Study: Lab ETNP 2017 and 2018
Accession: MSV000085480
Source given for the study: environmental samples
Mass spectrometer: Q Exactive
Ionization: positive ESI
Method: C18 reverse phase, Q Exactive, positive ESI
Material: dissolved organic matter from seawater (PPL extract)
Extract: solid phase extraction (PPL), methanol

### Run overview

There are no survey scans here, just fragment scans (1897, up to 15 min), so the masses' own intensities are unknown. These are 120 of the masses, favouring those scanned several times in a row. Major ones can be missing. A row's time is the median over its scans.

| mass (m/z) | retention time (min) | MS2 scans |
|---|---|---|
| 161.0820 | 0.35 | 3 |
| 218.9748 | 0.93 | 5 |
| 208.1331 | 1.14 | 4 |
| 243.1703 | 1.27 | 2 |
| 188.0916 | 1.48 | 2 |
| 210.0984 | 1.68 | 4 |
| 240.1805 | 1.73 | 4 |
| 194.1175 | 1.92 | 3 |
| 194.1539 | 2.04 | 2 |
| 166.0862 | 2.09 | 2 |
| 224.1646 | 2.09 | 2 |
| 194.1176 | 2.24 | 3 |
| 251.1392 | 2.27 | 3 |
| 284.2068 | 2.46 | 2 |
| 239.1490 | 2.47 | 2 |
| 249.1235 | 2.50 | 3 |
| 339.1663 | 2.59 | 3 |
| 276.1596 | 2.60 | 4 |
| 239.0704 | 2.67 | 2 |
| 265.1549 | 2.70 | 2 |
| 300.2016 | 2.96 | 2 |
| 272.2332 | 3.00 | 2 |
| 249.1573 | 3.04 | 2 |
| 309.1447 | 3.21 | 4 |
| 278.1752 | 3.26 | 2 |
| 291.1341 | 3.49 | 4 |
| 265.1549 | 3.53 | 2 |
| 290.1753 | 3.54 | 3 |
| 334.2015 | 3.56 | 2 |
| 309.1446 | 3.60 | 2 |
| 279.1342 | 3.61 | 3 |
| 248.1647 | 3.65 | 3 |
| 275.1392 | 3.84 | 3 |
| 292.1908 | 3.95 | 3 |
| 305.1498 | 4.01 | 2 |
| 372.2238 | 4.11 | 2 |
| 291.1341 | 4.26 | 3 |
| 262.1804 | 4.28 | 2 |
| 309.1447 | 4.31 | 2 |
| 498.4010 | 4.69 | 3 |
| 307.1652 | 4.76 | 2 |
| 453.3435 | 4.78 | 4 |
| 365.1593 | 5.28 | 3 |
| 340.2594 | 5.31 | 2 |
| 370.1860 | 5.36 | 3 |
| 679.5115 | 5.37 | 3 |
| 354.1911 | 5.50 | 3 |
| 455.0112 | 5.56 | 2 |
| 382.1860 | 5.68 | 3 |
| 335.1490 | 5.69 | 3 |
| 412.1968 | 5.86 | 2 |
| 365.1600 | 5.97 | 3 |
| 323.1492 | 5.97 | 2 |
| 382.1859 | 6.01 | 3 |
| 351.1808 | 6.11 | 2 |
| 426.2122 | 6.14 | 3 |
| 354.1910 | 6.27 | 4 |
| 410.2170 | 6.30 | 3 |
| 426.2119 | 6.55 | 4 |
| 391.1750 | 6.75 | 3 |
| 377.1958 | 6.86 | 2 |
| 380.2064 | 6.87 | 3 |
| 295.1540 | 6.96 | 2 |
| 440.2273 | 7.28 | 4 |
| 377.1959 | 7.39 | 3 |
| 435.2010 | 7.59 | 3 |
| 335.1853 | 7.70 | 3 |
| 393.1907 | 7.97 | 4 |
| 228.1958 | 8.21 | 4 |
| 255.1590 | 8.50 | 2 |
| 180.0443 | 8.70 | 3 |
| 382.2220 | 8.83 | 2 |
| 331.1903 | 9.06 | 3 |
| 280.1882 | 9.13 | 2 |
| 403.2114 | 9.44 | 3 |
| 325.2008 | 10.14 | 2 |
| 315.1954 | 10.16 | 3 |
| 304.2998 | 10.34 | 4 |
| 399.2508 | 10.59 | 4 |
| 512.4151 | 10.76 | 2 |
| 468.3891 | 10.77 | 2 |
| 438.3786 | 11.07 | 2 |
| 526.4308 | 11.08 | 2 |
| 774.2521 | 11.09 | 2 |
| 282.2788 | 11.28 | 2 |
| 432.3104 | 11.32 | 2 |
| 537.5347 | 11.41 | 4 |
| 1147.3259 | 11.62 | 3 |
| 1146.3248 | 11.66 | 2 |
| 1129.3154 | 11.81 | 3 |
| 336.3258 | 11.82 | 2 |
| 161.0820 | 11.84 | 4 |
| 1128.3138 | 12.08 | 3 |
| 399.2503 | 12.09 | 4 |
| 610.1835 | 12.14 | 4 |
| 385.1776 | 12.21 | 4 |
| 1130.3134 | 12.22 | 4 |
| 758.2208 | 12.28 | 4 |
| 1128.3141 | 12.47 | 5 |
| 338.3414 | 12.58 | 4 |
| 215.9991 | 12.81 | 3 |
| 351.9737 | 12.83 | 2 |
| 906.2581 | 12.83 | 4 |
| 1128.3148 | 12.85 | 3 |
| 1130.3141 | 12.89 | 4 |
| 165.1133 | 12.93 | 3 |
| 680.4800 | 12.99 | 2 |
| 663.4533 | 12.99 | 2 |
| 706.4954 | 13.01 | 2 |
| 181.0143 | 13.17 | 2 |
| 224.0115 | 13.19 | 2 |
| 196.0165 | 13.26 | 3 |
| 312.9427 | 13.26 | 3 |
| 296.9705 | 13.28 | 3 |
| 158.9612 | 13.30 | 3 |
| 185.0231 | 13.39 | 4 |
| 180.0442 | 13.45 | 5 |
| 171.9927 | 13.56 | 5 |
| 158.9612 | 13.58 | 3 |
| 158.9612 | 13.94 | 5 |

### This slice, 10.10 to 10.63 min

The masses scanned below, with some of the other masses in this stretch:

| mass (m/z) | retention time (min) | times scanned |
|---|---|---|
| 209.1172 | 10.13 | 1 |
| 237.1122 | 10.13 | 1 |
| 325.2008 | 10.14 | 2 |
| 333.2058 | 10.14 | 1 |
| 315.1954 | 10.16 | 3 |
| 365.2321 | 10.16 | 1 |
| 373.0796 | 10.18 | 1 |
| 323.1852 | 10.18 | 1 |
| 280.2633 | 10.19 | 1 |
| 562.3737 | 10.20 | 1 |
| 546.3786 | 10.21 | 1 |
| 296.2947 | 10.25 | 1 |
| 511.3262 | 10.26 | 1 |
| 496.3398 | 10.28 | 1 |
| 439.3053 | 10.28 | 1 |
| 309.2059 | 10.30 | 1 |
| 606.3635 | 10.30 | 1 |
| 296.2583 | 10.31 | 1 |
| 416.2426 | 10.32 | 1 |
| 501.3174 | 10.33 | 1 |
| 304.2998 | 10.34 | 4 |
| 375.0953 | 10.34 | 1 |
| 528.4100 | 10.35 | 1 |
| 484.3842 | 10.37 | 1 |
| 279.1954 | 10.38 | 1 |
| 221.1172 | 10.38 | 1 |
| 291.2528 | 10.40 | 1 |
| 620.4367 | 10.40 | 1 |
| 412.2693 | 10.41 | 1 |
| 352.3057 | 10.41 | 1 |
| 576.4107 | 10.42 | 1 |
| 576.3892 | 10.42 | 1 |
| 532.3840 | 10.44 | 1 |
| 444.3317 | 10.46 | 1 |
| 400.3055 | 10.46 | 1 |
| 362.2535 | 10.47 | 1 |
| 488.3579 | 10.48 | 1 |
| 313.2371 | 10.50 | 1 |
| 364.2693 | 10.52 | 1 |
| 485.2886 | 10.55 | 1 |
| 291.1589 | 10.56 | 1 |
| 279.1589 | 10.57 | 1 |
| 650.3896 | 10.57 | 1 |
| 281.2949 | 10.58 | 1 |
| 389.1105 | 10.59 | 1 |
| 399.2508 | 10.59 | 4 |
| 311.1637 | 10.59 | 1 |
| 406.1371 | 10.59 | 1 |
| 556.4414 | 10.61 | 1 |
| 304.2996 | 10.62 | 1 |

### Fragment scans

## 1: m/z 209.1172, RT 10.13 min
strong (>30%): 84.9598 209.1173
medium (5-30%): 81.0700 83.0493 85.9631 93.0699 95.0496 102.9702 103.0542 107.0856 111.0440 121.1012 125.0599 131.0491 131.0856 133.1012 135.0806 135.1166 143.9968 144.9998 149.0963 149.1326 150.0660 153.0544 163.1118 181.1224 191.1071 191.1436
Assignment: Ion formula C12H17O3+; adduct and structure open. Confidence 0.99.
Fragment ions:
- 81.0700 = C6H9+
- 83.0493 = C5H7O+
- 93.0699 = C7H9+
- 95.0496 = C6H7O+
- 103.0542 = C8H7+
- 107.0856 = C8H11+
- 111.0440 = C6H7O2+
- 121.1012 = C9H13+
- 125.0599 = C7H9O2+
- 131.0491 = C9H7O+
- 131.0856 = C10H11+
- 133.1012 = C10H13+
- 135.0806 = C9H11O+
- 135.1166 = C10H15+
- 149.0963 = C10H13O+
- 153.0544 = C8H9O3+
- 163.1118 = C11H15O+
- 181.1224 = C11H17O2+
- 191.1071 = C12H15O2+
- 209.1173 = precursor

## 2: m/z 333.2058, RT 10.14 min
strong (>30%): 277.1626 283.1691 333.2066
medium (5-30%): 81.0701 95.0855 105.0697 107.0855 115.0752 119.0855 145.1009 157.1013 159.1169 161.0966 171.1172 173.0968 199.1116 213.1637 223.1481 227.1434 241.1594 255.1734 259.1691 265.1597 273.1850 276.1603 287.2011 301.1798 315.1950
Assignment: Ion formula C20H29O4+; adduct and structure open. Confidence 1.00.
Fragment ions:
- 81.0701 = C6H9+
- 95.0855 = C7H11+
- 105.0697 = C8H9+
- 107.0855 = C8H11+
- 115.0752 = C6H11O2+
- 119.0855 = C9H11+
- 145.1009 = C11H13+
- 157.1013 = C12H13+
- 159.1169 = C12H15+
- 161.0966 = C11H13O+
- 171.1172 = C13H15+
- 173.0968 = C12H13O+
- 199.1116 = C14H15O+
- 213.1637 = C16H21+
- 223.1481 = C17H19+
- 227.1434 = C16H19O+
- 241.1594 = C17H21O+
- 255.1734 = C18H23O+
- 259.1691 = C17H23O2+
- 265.1597 = C19H21O+
- 273.1850 = C18H25O2+
- 283.1691 = C19H23O2+
- 287.2011 = C19H27O2+
- 301.1798 = C19H25O3+
- 315.1950 = C20H27O3+
- 333.2066 = precursor

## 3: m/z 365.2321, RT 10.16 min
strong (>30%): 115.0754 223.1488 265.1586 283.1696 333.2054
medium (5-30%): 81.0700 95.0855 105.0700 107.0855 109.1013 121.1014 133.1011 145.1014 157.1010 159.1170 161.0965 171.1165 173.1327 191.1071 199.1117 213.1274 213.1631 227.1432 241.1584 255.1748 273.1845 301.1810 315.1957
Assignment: Ion C21H33O5+, likely [M+H]+ of C21H32O5; structure open. Confidence 0.85.
Fragment ions:
- 81.0700 = C6H9+
- 95.0855 = C7H11+
- 105.0700 = C8H9+
- 107.0855 = C8H11+
- 109.1013 = C8H13+
- 115.0754 = C6H11O2+
- 121.1014 = C9H13+
- 133.1011 = C10H13+
- 145.1014 = C11H13+
- 157.1010 = C12H13+
- 159.1170 = C12H15+
- 161.0965 = C11H13O+
- 171.1165 = C13H15+
- 173.1327 = C13H17+
- 191.1071 = C12H15O2+
- 199.1117 = C14H15O+
- 213.1631 = C16H21+
- 255.1748 = C18H23O+
- 265.1586 = C19H21O+
- 273.1845 = C18H25O2+
- 283.1696 = C19H23O2+
- 315.1957 = C20H27O3+
- 333.2054 = C20H29O4+

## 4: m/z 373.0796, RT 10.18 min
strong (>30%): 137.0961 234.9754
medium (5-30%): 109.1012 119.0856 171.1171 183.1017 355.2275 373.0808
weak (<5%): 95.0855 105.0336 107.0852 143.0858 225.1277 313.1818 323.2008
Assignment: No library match. Candidate ion formulas, none certain: C15H18ClN2O7+ 0.33; C20H22BrO2+ 0.20. Low-mass fragments fit 171.1171 C13H15+, 137.0961 C9H13O+, 119.0856 C9H11+, 109.1012 C8H13+.

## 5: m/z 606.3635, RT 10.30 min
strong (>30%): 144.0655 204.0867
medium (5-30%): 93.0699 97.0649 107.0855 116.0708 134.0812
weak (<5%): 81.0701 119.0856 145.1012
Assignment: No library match. Candidate ion formulas, none certain: C33H52NO9+ 0.80. Assuming C33H52NO9+: fragments: 204.0867 C8H14NO5+, 145.1012 C11H13+, 119.0856 C9H11+, 107.0855 C8H11+, 97.0649 C6H9O+, 93.0699 C7H9+, 81.0701 C6H9+.

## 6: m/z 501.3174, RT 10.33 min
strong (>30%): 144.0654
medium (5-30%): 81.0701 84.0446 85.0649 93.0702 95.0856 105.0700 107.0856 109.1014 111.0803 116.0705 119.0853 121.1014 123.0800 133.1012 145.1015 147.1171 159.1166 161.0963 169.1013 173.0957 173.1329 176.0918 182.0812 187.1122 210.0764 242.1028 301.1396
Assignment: Ion C25H45N2O8+, likely [M+H]+ of C25H44N2O8; structure open. A better scan would help confirm this. Confidence 0.90.
Fragment ions:
- 81.0701 = C6H9+
- 84.0446 = C4H6NO+
- 85.0649 = C5H9O+
- 93.0702 = C7H9+
- 95.0856 = C7H11+
- 105.0700 = C8H9+
- 107.0856 = C8H11+
- 109.1014 = C8H13+
- 111.0803 = C7H11O+
- 116.0705 = C5H10NO2+
- 119.0853 = C9H11+
- 121.1014 = C9H13+
- 123.0800 = C8H11O+
- 133.1012 = C10H13+
- 144.0654 = C6H10NO3+
- 145.1015 = C11H13+
- 147.1171 = C11H15+
- 159.1166 = C12H15+
- 161.0963 = C11H13O+
- 169.1013 = C13H13+
- 173.0957 = C12H13O+
- 173.1329 = C13H17+
- 176.0918 = C7H14NO4+
- 182.0812 = C9H12NO3+
- 187.1122 = C13H15O+
- 210.0764 = C10H12NO4+
- 242.1028 = C11H16NO5+
- 301.1396 = C13H21N2O6+
Candidates for C25H44N2O8 [M+H]+, with the chance of each:
- CCCCCCCCCCCC(=O)NC(CCC(=O)NC(CCC(=O)OC)C(=O)OC)C(=O)OC (in silico) 0.15
- not listed 0.85

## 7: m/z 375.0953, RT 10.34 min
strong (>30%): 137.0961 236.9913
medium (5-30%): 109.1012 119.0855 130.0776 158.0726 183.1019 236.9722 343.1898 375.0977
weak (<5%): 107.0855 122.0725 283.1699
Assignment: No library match. Candidate ion formulas, none certain: C20H24BrO2+ 0.63. Assuming C20H24BrO2+: assigned ions: 283.1699 C19H23O2+, 236.9913 C11H10BrO+, 137.0961 C9H13O+, 119.0855 C9H11+, 109.1012 C8H13+, 107.0855 C8H11+.

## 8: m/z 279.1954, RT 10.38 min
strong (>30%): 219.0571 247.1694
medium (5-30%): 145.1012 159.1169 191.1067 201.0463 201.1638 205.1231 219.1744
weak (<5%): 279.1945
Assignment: Ion formula C17H27O3+; adduct and structure open. Confidence 1.00.
Fragment ions:
- 145.1012 = C11H13+
- 159.1169 = C12H15+
- 191.1067 = C12H15O2+
- 201.1638 = C15H21+
- 205.1231 = C13H17O2+
- 219.1744 = C15H23O+
- 247.1694 = C16H23O2+
- 279.1945 = precursor

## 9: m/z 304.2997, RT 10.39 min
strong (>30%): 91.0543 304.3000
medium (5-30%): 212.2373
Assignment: Benzododecinium, CCCCCCCCCCCC[N+](C)(C)Cc1ccccc1 or a close isomer (C21H38N, [M]+). Confidence 0.97.
Fragment ions:
- 91.0543 = C7H7+
- 212.2373 = C14H30N+
- 304.3000 = precursor

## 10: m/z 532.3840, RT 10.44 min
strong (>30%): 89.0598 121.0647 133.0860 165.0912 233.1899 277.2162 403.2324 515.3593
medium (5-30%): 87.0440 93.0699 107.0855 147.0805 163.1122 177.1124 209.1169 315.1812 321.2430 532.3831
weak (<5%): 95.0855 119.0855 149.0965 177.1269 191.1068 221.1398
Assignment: [M+NH4]+ of C28H50O8, probably CC(C)(C)CC(C)(C)c1ccc(OCCOCCOCCOCCOCCOCCOCCO)cc1. Confidence 0.74.
Fragment ions:
- 87.0440 = C4H7O2+
- 93.0699 = C7H9+
- 95.0855 = C7H11+
- 107.0855 = C8H11+
- 119.0855 = C9H11+
- 121.0647 = C8H9O+
- 147.0805 = C10H11O+
- 149.0965 = C10H13O+
- 163.1122 = C11H15O+
- 165.0912 = C10H13O2+
- 177.1269 = C12H17O+
- 191.1068 = C12H15O2+
- 209.1169 = C12H17O3+
- 233.1899 = C16H25O+ from *CCOc1ccc(C(C)(C)CC(C)(C)C)cc1
- 277.2162 = C18H29O2+ from *CCOCCOc1ccc(C(C)(C)CC(C)(C)C)cc1
- 315.1812 = C16H27O6+
- 403.2324 = C20H35O8+ from *c1ccc(OCCOCCOCCOCCOCCOCCOCCO)cc1
- 515.3593 = C28H51O8+
- 532.3831 = precursor
Candidates for C28H50O8 [M+NH4]+, with the chance of each:
- CC(C)(C)CC(C)(C)c1ccc(OCCOCCOCCOCCOCCOCCOCCO)cc1 0.74
- not listed 0.26

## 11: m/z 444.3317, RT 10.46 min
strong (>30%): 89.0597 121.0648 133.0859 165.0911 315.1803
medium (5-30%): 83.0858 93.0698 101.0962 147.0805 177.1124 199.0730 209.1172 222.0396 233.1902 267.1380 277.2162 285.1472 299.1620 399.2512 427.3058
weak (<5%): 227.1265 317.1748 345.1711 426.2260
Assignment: Tentatively CC(C)(C)CC(C)(C)c1ccc(OCCOCCOCCOCCOCCO)cc1 or a related isomer (C24H42O6, [M+NH4]+). Confidence 0.52.
Fragment ions:
- 83.0858 = C6H11+
- 93.0698 = C7H9+
- 101.0962 = C6H13O+
- 121.0648 = C8H9O+
- 147.0805 = C10H11O+
- 165.0911 = C10H13O2+
- 209.1172 = C12H17O3+
- 233.1902 = C16H25O+
- 315.1803 = C16H27O6+
- 427.3058 = C24H43O6+
Candidates for C24H42O6 [M+NH4]+, with the chance of each:
- CC(C)(C)CC(C)(C)c1ccc(OCCOCCOCCOCCOCCO)cc1 0.35
- not listed 0.65

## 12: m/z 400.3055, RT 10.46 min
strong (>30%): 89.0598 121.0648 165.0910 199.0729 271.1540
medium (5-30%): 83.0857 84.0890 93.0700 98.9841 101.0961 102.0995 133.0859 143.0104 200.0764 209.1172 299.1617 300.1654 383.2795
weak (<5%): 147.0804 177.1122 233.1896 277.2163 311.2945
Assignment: Tentatively Triton X-45(n=4), CC(C)(C)CC(C)(C)c1ccc(OCCOCCOCCOCCO)cc1 or a related isomer (C22H38O5, [M+NH4]+). Confidence 0.51.
Fragment ions:
- 83.0857 = C6H11+
- 93.0700 = C7H9+
- 101.0961 = C6H13O+
- 121.0648 = C8H9O+
- 147.0804 = C10H11O+
- 165.0910 = C10H13O2+
- 209.1172 = C12H17O3+
- 271.1540 = C14H23O5+
- 311.2945 = C20H39O2+
- 383.2795 = C22H39O5+
Candidates for C22H38O5 [M+NH4]+, with the chance of each:
- Triton X-45(n=4), CC(C)(C)CC(C)(C)c1ccc(OCCOCCOCCOCCO)cc1 0.35
- not listed 0.65

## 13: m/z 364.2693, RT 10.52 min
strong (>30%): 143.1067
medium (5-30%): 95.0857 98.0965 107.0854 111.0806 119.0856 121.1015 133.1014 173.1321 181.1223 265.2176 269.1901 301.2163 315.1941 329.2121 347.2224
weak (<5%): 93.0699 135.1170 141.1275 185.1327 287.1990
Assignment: Ion C18H38NO6+, likely [M+NH4]+ of C18H34O6; structure open. Confidence 0.93.
Fragment ions:
- 93.0699 = C7H9+
- 95.0857 = C7H11+
- 107.0854 = C8H11+
- 111.0806 = C7H11O+
- 119.0856 = C9H11+
- 121.1015 = C9H13+
- 133.1014 = C10H13+
- 135.1170 = C10H15+
- 141.1275 = C9H17O+
- 143.1067 = C8H15O2+
- 173.1321 = C13H17+
- 181.1223 = C11H17O2+
- 185.1327 = C14H17+

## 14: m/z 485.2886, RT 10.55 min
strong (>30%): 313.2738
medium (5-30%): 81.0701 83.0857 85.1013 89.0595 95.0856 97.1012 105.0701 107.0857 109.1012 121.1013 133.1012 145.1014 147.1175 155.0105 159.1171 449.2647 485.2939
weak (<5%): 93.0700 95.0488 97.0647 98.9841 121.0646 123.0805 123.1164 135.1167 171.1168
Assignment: A weak lead: LPG 16:0, C22H45O9P, [M+H]+. Confidence 0.65.
Fragment ions:
- 81.0701 = C6H9+
- 83.0857 = C6H11+
- 85.1013 = C6H13+
- 89.0595 = C4H9O2+
- 93.0700 = C7H9+
- 95.0488 = C6H7O+
- 95.0856 = C7H11+
- 97.0647 = C6H9O+
- 97.1012 = C7H13+
- 98.9841 = H4O4P+
- 105.0701 = C8H9+
- 107.0857 = C8H11+
- 109.1012 = C8H13+
- 121.0646 = C8H9O+
- 121.1013 = C9H13+
- 123.0805 = C8H11O+
- 123.1164 = C9H15+
- 133.1012 = C10H13+
- 135.1167 = C10H15+
- 145.1014 = C11H13+
- 147.1175 = C11H15+
- 155.0105 = C3H8O5P+
- 159.1171 = C12H15+
- 171.1168 = C13H15+
- 313.2738 = C19H37O3+
- 449.2647 = C22H42O7P+

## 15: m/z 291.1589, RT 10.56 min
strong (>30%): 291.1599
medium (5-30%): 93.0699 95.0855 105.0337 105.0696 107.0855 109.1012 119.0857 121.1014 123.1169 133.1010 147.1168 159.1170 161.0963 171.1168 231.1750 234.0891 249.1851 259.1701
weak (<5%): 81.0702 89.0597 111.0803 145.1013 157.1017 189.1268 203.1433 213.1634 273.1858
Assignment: Ion C17H23O4+, likely [M+H]+ of C17H22O4; structure open. Confidence 0.70.
Fragment ions:
- 81.0702 = C6H9+
- 93.0699 = C7H9+
- 95.0855 = C7H11+
- 105.0337 = C7H5O+
- 105.0696 = C8H9+
- 107.0855 = C8H11+
- 109.1012 = C8H13+
- 111.0803 = C7H11O+
- 119.0857 = C9H11+
- 121.1014 = C9H13+
- 123.1169 = C9H15+
- 133.1010 = C10H13+
- 145.1013 = C11H13+
- 147.1168 = C11H15+
- 157.1017 = C12H13+
- 159.1170 = C12H15+
- 161.0963 = C11H13O+
- 171.1168 = C13H15+
- 189.1268 = C13H17O+
- 203.1433 = C14H19O+
- 213.1634 = C16H21+
- 234.0891 = C13H14O4+•
- 291.1599 = precursor

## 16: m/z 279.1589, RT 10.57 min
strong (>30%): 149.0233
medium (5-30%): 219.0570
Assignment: [M+H]+ of C16H22O4; probably Dibutyl phthalate, CCCCOC(=O)c1ccccc1C(=O)OCCCC or a near isomer. Confidence 0.81. Likely class: Benzene and substituted derivatives.
Fragment ions:
- 149.0233 = C8H5O3+

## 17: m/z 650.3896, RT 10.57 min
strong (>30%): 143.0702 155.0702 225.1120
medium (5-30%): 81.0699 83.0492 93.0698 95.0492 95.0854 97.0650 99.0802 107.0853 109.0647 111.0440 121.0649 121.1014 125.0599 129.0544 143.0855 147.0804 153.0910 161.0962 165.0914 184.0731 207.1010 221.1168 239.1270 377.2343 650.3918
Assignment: Tentative composition C35H56NO10+. Confidence 0.53.
Fragment ions:
- 81.0699 = C6H9+
- 83.0492 = C5H7O+
- 93.0698 = C7H9+
- 95.0492 = C6H7O+
- 95.0854 = C7H11+
- 97.0650 = C6H9O+
- 99.0802 = C6H11O+
- 107.0853 = C8H11+
- 109.0647 = C7H9O+
- 111.0440 = C6H7O2+
- 121.0649 = C8H9O+
- 121.1014 = C9H13+
- 125.0599 = C7H9O2+
- 129.0544 = C6H9O3+
- 143.0702 = C7H11O3+
- 143.0855 = C11H11+
- 147.0804 = C10H11O+
- 153.0910 = C9H13O2+
- 155.0702 = C8H11O3+
- 161.0962 = C11H13O+
- 165.0914 = C10H13O2+
- 207.1010 = C12H15O3+
- 221.1168 = C13H17O3+
- 225.1120 = C12H17O4+
- 239.1270 = C13H19O4+
- 650.3918 = precursor

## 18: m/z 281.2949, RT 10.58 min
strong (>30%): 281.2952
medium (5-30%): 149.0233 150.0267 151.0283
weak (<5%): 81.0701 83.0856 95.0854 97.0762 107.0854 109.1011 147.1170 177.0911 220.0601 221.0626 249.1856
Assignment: Tentative composition C18H37N2+.

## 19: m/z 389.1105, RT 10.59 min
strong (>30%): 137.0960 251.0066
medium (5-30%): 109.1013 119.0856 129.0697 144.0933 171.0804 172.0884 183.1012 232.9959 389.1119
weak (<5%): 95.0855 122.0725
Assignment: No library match. Candidate ion formulas, none certain: C13H25O11S+ 0.66. Top candidate: [M+H]+ of C13H24O11S. Assuming C13H25O11S+: assigned ions: 251.0066 C4H11O10S+, 232.9959 C4H9O9S+, 183.1012 C10H15O3+, 171.0804 C12H11O+, 137.0960 C9H13O+, 129.0697 C10H9+, 119.0856 C9H11+, 109.1013 C8H13+, 95.0855 C7H11+.

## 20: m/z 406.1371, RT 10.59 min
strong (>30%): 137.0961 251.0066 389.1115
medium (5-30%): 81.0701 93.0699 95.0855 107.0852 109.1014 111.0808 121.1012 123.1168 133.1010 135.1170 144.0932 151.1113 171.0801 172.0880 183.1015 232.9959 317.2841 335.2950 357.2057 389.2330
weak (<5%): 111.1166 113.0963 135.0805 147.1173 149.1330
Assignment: Likely siloxane background ion. A better scan would help confirm this. Confidence 0.91.

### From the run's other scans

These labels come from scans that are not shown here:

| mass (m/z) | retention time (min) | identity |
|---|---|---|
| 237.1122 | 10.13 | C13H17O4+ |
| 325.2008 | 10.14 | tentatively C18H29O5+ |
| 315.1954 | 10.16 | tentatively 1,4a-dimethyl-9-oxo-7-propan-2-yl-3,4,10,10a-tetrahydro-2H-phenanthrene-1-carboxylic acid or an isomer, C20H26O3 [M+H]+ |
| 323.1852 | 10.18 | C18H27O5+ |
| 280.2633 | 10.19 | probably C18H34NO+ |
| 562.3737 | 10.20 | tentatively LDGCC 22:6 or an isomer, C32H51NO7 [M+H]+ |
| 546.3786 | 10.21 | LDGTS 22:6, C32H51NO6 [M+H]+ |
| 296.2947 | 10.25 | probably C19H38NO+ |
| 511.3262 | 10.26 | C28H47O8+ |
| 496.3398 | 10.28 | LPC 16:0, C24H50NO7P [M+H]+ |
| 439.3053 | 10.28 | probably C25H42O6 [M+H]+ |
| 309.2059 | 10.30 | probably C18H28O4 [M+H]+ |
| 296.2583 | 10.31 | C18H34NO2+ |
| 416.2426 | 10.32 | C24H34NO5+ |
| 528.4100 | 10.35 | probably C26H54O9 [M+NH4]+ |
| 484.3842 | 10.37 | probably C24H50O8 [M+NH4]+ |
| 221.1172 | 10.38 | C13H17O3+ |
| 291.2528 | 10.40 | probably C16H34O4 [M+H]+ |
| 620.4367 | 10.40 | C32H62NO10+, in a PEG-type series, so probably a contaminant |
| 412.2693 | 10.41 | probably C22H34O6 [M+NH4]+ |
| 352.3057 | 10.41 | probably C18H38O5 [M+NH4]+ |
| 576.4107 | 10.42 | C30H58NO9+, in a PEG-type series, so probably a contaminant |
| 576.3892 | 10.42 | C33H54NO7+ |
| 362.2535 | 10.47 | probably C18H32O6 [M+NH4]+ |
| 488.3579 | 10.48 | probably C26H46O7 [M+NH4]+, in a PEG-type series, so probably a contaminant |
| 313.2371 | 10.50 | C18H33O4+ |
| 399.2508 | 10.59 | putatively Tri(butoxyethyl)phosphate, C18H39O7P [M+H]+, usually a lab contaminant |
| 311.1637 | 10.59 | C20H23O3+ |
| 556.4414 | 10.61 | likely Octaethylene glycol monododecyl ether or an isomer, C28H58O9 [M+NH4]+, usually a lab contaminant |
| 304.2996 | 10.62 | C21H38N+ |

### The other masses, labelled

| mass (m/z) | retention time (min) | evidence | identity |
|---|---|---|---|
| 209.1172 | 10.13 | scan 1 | C12H17O3+ |
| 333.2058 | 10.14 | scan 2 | C20H29O4+ |
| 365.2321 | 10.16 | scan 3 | probably C21H32O5 [M+H]+ |
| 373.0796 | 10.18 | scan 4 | unknown |
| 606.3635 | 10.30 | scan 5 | unknown |
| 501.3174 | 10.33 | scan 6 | probably C25H44N2O8 [M+H]+ |
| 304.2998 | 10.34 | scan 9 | Benzododecinium or an isomer, C21H38N [M]+, usually a lab contaminant |
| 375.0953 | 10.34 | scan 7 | unknown |
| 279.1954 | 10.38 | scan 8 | C17H27O3+ |
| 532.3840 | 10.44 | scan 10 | likely CC(C)(C)CC(C)(C)c1ccc(OCCOCCOCCOCCOCCOCCOCCO)cc1, C28H50O8 [M+NH4]+, usually a lab contaminant |
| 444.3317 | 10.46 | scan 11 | tentatively CC(C)(C)CC(C)(C)c1ccc(OCCOCCOCCOCCOCCO)cc1 or an isomer, C24H42O6 [M+NH4]+, usually a lab contaminant |
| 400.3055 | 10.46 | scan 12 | tentatively Triton X-45(n=4) or an isomer, C22H38O5 [M+NH4]+, usually a lab contaminant |
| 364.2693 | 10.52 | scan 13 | probably C18H34O6 [M+NH4]+ |
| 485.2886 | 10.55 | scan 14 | tentatively LPG 16:0, C22H45O9P [M+H]+ |
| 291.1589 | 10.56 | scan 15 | probably C17H22O4 [M+H]+ |
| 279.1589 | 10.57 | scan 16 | likely Dibutyl phthalate or an isomer, C16H22O4 [M+H]+, usually a lab contaminant |
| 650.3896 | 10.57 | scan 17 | tentatively C35H56NO10+ |
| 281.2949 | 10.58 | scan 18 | tentatively C18H37N2+ |
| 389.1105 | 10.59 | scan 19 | unknown |
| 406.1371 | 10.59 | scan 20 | probably a siloxane background ion |